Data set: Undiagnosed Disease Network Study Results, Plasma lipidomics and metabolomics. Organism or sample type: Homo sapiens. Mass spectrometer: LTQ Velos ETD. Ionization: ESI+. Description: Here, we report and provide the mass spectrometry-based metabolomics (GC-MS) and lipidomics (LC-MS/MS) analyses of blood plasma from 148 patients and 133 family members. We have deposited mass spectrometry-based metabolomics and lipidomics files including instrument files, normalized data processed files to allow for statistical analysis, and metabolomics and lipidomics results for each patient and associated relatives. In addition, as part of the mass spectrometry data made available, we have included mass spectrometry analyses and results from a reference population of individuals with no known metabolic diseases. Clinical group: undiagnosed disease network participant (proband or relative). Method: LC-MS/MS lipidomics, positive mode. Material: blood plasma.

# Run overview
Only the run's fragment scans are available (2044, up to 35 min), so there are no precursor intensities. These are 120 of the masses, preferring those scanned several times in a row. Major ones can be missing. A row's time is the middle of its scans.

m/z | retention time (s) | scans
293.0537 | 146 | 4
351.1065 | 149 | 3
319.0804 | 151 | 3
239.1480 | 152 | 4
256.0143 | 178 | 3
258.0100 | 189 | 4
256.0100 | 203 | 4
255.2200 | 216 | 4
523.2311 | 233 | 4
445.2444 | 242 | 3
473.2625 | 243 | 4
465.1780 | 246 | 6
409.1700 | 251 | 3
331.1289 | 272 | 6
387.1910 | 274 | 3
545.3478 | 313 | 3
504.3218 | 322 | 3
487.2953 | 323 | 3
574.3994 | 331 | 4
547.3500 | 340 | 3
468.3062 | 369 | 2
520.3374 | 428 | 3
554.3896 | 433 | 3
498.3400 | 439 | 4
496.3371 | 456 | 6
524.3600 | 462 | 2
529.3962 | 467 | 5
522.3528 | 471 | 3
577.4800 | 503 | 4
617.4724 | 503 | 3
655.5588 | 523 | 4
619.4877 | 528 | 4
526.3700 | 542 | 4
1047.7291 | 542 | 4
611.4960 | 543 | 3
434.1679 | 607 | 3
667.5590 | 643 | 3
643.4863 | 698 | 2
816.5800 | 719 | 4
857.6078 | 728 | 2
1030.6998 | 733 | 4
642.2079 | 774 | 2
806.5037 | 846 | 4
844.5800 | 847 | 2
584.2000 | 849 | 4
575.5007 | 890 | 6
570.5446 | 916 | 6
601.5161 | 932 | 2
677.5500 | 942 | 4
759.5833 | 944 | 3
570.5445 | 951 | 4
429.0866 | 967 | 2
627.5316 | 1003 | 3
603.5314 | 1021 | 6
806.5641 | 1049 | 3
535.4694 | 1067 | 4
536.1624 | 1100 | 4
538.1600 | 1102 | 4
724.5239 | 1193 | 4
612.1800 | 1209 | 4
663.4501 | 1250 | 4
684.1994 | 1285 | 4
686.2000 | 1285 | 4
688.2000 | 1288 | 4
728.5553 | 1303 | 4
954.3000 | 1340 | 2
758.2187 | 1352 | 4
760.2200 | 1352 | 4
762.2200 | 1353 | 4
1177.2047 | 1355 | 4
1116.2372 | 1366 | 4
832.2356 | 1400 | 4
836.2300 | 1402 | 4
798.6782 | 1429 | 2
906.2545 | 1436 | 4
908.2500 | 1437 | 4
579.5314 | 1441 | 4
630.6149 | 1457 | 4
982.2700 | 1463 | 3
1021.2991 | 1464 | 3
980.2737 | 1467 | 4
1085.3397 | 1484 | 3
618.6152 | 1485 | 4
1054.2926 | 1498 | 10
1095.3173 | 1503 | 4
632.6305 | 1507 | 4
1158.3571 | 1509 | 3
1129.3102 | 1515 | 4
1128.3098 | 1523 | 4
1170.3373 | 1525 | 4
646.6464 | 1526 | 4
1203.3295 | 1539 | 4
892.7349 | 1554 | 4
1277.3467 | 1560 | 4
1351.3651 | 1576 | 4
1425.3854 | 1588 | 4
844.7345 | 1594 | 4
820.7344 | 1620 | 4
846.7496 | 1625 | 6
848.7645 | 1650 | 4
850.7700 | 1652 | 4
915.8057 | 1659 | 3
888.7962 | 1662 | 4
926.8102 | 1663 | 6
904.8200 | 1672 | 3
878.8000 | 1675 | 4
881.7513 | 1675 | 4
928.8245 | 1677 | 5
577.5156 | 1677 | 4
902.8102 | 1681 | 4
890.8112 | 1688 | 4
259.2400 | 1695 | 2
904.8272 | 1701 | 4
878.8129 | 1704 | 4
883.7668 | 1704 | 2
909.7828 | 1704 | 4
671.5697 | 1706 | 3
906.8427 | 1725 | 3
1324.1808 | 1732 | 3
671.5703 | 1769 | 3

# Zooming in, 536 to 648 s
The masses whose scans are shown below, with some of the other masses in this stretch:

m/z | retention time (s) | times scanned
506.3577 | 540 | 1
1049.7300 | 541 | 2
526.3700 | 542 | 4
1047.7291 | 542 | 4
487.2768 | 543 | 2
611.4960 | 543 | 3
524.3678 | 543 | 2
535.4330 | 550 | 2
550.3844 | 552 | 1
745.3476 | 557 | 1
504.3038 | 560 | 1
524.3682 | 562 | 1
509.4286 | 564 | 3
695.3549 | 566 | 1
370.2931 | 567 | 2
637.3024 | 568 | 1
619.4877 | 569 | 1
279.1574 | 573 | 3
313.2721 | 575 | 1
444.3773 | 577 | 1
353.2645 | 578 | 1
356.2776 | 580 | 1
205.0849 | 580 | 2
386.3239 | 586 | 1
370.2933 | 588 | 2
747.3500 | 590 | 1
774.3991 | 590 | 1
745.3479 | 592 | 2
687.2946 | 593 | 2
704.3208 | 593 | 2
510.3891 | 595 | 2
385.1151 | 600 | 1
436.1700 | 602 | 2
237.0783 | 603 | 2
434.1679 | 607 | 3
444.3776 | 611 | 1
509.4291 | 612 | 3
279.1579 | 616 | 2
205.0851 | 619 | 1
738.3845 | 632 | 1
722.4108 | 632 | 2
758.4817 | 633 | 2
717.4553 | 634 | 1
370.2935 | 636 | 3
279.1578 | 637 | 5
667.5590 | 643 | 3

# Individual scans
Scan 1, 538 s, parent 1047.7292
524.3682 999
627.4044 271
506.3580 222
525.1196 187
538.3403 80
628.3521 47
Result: Ion formula probably C52H109N2O14P2+. Much of the strong signal is not assigned to this ion.

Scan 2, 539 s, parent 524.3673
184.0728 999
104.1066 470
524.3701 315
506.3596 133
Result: Level 3: LPC 18:0 | C26H54NO7P | [M+H]+.
Peak assignments: 524.3701: C26H55NO7P+ precursor; 506.3596: C26H53NO6P+ (loss of H2O); 184.0728: C5H15NO4P+; 104.1066: C5H14NO+

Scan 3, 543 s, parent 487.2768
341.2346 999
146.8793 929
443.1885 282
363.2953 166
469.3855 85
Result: Ion formula probably C23H45NaO7P+. A better scan would help confirm this.

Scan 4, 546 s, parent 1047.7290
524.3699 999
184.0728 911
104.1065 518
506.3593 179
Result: Appears at about the same time as scan 2, and the two masses fit one molecule, C26H54NO7P, as [M+H]+ there and [2M+H]+ here. That would make the ion C52H109N2O14P2+.
Peak assignments: 184.0728: C5H15NO4P+; 104.1065: C5H14NO+

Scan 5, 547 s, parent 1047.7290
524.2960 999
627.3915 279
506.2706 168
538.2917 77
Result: Comes out with scan 2, and the two masses fit one molecule, C26H54NO7P, as [M+H]+ there and [2M+H]+ here. The ion is then C52H109N2O14P2+.

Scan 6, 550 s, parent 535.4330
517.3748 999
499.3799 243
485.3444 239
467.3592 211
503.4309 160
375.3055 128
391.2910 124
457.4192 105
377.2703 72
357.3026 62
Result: Ion formula probably C33H59O5+. A better scan would help confirm this. Much of the strong signal is not assigned to this ion.

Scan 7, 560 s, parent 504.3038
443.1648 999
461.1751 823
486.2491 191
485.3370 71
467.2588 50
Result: Composition C23H48NNaO7P+; not identified further. A better scan would help confirm this. Much of the strong signal is not assigned to this ion.

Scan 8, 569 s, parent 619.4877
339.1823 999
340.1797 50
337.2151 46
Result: Ion formula probably C36H68NaO6+. A better scan would help confirm this.

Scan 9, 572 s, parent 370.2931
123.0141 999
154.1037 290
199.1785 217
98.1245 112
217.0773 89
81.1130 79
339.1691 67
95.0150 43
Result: Ion formula probably C21H40NO4+. A better scan would help confirm this. Much of the strong signal is not assigned to this ion.

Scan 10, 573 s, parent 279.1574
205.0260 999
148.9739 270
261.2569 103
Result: Composition C16H23O4+; not identified further. A better scan would help confirm this. Much of the strong signal is not assigned to this ion.

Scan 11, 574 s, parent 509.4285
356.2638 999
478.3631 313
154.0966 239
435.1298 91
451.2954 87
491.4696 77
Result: Ion formula probably C30H57N2O4+. A better scan would help confirm this.

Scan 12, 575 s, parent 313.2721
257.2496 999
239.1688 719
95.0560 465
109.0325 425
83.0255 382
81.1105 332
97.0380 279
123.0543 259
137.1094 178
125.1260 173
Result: Composition C19H37O3+; not identified further. A better scan would help confirm this. Much of the strong signal is not assigned to this ion.

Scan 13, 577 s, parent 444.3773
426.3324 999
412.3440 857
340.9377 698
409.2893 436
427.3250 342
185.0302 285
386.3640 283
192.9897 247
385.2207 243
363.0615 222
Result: Ion formula probably C24H50N3O4+. A better scan would help confirm this. Much of the strong signal is not assigned to this ion.

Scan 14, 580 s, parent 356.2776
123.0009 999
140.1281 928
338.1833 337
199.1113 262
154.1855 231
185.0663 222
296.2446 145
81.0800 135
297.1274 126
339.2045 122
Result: Ion formula probably C20H38NO4+. A better scan would help confirm this. Much of the strong signal is not assigned to this ion.

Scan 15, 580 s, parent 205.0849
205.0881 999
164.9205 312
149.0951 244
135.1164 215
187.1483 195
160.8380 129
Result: Ion formula probably C12H13O3+. A better scan would help confirm this.

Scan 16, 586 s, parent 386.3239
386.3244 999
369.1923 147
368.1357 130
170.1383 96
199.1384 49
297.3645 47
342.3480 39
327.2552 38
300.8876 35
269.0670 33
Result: Ion formula probably C22H44NO4+. A better scan would help confirm this.

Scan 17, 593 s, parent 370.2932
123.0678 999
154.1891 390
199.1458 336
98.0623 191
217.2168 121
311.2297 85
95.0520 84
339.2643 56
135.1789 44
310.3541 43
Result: Ion formula probably C21H40NO4+.

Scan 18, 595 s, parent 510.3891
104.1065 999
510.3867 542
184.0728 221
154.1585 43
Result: Probably LPC O-18:0, C26H56NO6P, as [M+H]+.
Peak assignments: 510.3867: C26H57NO6P+ precursor; 184.0728: C5H15NO4P+; 154.1585: C10H20N+; 104.1065: C5H14NO+

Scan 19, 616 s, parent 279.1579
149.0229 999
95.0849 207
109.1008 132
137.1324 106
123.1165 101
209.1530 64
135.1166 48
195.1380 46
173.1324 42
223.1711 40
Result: C16H23O4+; most likely C16H22O4 as [M+H]+. No structure assigned. Class: Benzene and substituted derivatives.
Peak assignments: 209.1530: C13H21O2+ (loss of C3H2O2); 195.1380: C12H19O2+ (loss of C4H4O2); 173.1324: C13H17+ (loss of C3H6O4); 149.0229: C8H5O3+ (loss of C8H18O); 137.1324: C10H17+ (loss of C6H6O4); 135.1166: C10H15+ (loss of C6H8O4); 123.1165: C9H15+ (loss of C7H8O4); 109.1008: C8H13+ (loss of C8H10O4); 95.0849: C7H11+ (loss of C9H12O4)

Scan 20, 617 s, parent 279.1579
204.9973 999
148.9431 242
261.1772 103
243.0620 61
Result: Composition C16H23O4+; not identified further. A better scan would help confirm this. Much of the strong signal is not assigned to this ion.

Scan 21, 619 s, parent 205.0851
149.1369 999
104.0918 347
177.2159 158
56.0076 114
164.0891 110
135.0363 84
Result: Ion formula probably C12H13O3+. A better scan would help confirm this. Much of the strong signal is not assigned to this ion.

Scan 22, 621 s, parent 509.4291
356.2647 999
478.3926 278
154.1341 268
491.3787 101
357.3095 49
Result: Tentative formulas, best first: C30H57N2O4+, score 0.21.

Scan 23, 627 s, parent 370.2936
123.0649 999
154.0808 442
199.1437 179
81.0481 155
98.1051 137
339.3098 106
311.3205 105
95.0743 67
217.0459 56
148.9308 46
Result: Ion formula probably C21H40NO4+. A better scan would help confirm this.

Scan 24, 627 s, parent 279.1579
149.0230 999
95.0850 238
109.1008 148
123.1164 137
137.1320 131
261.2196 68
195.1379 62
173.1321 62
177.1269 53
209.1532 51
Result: C16H23O4+; most likely C16H22O4 as [M+H]+. No structure assigned.
Peak assignments: 209.1532: C13H21O2+ (loss of C3H2O2); 195.1379: C12H19O2+ (loss of C4H4O2); 177.1269: C12H17O+ (loss of C4H6O3); 173.1321: C13H17+ (loss of C3H6O4); 149.0230: C8H5O3+ (loss of C8H18O); 137.1320: C10H17+ (loss of C6H6O4); 123.1164: C9H15+ (loss of C7H8O4); 109.1008: C8H13+ (loss of C8H10O4); 95.0850: C7H11+ (loss of C9H12O4)

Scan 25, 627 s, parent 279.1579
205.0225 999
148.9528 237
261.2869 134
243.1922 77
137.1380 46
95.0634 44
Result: Composition C16H23O4+; not identified further. A better scan would help confirm this. Much of the strong signal is not assigned to this ion.

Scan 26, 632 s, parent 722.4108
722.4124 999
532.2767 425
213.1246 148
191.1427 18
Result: Tentatively Antioxidant TH-1790, Cc1cc(C(C)(C)C)c(O)c(C)c1Cn1c(=O)n(Cc2c(C)cc(C(C)(C)C)c(O)c2C)c(=O)n(Cc2c(C)cc(C(C)(C)C)c(O)c2C)c1=O (C42H57N3O6, [M+Na]+). Class: Benzene and substituted derivatives.
Ranked candidates for C42H57N3O6 [M+Na]+: 57% Antioxidant TH-1790, Cc1cc(C(C)(C)C)c(O)c(C)c1Cn1c(=O)n(Cc2c(C)cc(C(C)(C)C)c(O)c2C)c(=O)n(Cc2c(C)cc(C(C)(C)C)c(O)c2C)c1=O; 4% CCc1cc(Cn2c(=O)n(Cc3cc(CC)c(O)c(C(C)(C)C)c3)c(=O)n(Cc3cc(CC)c(O)c(C(C)(C)C)c3)c2=O)cc(C(C)(C)C)c1O; 4% CC(C)c1cc(Cn2c(=O)n(Cc3cc(C(C)C)c(O)c(C(C)C)c3)c(=O)n(Cc3cc(C(C)C)c(O)c(C(C)C)c3)c2=O)cc(C(C)C)c1O; 35% something else
Peak assignments: 722.4124: C42H57N3NaO6+ precursor; 213.1246: C13H18NaO+; 191.1427: C13H19O+

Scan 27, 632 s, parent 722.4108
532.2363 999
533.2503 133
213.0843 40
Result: Ion formula probably C42H57N3NaO6+. A better scan would help confirm this.

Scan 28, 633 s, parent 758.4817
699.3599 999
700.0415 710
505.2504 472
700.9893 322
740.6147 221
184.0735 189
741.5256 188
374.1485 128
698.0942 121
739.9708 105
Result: Ion formula probably C44H64N5O6+. Another ion of the same compound would help confirm this.

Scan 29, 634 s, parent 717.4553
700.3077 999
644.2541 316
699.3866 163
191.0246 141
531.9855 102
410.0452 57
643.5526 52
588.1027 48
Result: Appears at about the same time as scan 26, and together they fit one molecule, C42H57N3O6, as [M+Na]+ there and [M+NH4]+ here. That would make the ion C42H61N4O6+.

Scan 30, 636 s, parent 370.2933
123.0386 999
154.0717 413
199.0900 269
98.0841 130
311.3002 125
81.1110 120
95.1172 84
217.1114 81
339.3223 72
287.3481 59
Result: Ion formula probably C21H40NO4+. A better scan would help confirm this. Much of the strong signal is not assigned to this ion.

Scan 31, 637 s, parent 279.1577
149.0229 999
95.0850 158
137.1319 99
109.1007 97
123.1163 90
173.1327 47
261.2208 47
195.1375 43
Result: C16H23O4+; most likely C16H22O4 as [M+H]+. No structure assigned. Class: Benzene and substituted derivatives.
Peak assignments: 195.1375: C12H19O2+ (loss of C4H4O2); 173.1327: C13H17+ (loss of C3H6O4); 149.0229: C8H5O3+ (loss of C8H18O); 137.1319: C10H17+ (loss of C6H6O4); 123.1163: C9H15+ (loss of C7H8O4); 109.1007: C8H13+ (loss of C8H10O4); 95.0850: C7H11+ (loss of C9H12O4)

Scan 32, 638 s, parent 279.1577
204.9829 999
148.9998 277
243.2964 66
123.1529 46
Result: Composition C16H23O4+; not identified further. A better scan would help confirm this. Much of the strong signal is not assigned to this ion.

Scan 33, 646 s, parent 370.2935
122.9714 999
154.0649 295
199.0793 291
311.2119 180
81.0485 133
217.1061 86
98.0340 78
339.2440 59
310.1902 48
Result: Ion formula probably C21H40NO4+. A better scan would help confirm this.

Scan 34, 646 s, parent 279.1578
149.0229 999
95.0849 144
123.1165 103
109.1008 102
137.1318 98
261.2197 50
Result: C16H23O4+; most likely C16H22O4 as [M+H]+. No structure assigned. Class: Benzene and substituted derivatives.
Peak assignments: 149.0229: C8H5O3+ (loss of C8H18O); 137.1318: C10H17+ (loss of C6H6O4); 123.1165: C9H15+ (loss of C7H8O4); 109.1008: C8H13+ (loss of C8H10O4); 95.0849: C7H11+ (loss of C9H12O4)

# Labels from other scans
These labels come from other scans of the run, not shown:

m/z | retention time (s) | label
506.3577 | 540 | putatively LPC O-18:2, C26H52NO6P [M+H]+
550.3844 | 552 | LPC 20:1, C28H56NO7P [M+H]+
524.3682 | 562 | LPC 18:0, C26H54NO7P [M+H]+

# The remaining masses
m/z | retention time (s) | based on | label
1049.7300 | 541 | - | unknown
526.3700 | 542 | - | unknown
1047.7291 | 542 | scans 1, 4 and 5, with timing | probably [2M+H]+ of the molecule that gives 524.3678 (LPC 18:0)
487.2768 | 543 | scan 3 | tentatively C23H45NaO7P+
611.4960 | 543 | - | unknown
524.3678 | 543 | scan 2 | LPC 18:0, C26H54NO7P [M+H]+
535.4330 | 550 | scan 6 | tentatively C33H59O5+ (the spectrum may be mixed)
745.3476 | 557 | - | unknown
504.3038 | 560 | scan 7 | probably C23H48NNaO7P+ (the spectrum may be mixed)
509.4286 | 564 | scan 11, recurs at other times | tentatively C30H57N2O4+ (perhaps background, or a peak's tail)
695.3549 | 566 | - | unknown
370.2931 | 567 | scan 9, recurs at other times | tentatively C21H40NO4+ (the spectrum may be mixed) (perhaps background, or a peak's tail)
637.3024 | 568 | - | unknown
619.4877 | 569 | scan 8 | tentatively C36H68NaO6+
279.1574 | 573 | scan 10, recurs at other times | probably C16H23O4+ (the spectrum may be mixed) (perhaps background, or a peak's tail)
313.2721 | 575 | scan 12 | probably C19H37O3+ (the spectrum may be mixed)
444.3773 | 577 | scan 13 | tentatively C24H50N3O4+ (the spectrum may be mixed)
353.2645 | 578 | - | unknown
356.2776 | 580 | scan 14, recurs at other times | tentatively C20H38NO4+ (the spectrum may be mixed) (perhaps background, or a peak's tail)
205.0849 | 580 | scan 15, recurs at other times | tentatively C12H13O3+ (perhaps background, or a peak's tail)
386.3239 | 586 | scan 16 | tentatively C22H44NO4+
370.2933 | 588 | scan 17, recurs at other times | tentatively C21H40NO4+ (perhaps background, or a peak's tail)
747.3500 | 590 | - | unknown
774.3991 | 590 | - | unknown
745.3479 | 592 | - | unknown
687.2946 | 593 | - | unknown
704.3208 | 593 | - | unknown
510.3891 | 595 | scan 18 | likely LPC O-18:0, C26H56NO6P [M+H]+
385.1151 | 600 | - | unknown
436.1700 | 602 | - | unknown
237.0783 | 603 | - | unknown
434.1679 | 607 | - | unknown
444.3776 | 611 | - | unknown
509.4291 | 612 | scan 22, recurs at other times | unknown (perhaps background, or a peak's tail)
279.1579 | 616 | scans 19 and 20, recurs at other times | probably C16H22O4 [M+H]+ (perhaps background, or a peak's tail)
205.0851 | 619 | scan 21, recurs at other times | tentatively C12H13O3+ (the spectrum may be mixed) (perhaps background, or a peak's tail)
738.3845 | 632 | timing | probably [M+K]+ of the molecule that gives 722.4108 (tentatively Antioxidant TH-1790), usually a lab contaminant
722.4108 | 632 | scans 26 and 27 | tentatively Antioxidant TH-1790, C42H57N3O6 [M+Na]+, usually a lab contaminant
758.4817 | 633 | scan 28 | tentatively C44H64N5O6+
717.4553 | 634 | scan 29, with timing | probably [M+NH4]+ of the molecule that gives 722.4108 (tentatively Antioxidant TH-1790), usually a lab contaminant
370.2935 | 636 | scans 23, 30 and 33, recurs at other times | tentatively C21H40NO4+ (perhaps background, or a peak's tail)
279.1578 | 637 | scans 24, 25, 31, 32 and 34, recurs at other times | probably C16H22O4 [M+H]+ (perhaps background, or a peak's tail)
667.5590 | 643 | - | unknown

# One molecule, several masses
- At 543 s, 2 masses probably come from one molecule, LPC 18:0 (C26H54NO7P): 524.3678 [M+H]+ and 1047.7291 [2M+H]+.
- At 632 s, 3 masses probably come from one molecule, tentatively Antioxidant TH-1790 (C42H57N3O6), usually a lab contaminant: 722.4108 [M+Na]+, 717.4553 [M+NH4]+ and 738.3845 [M+K]+.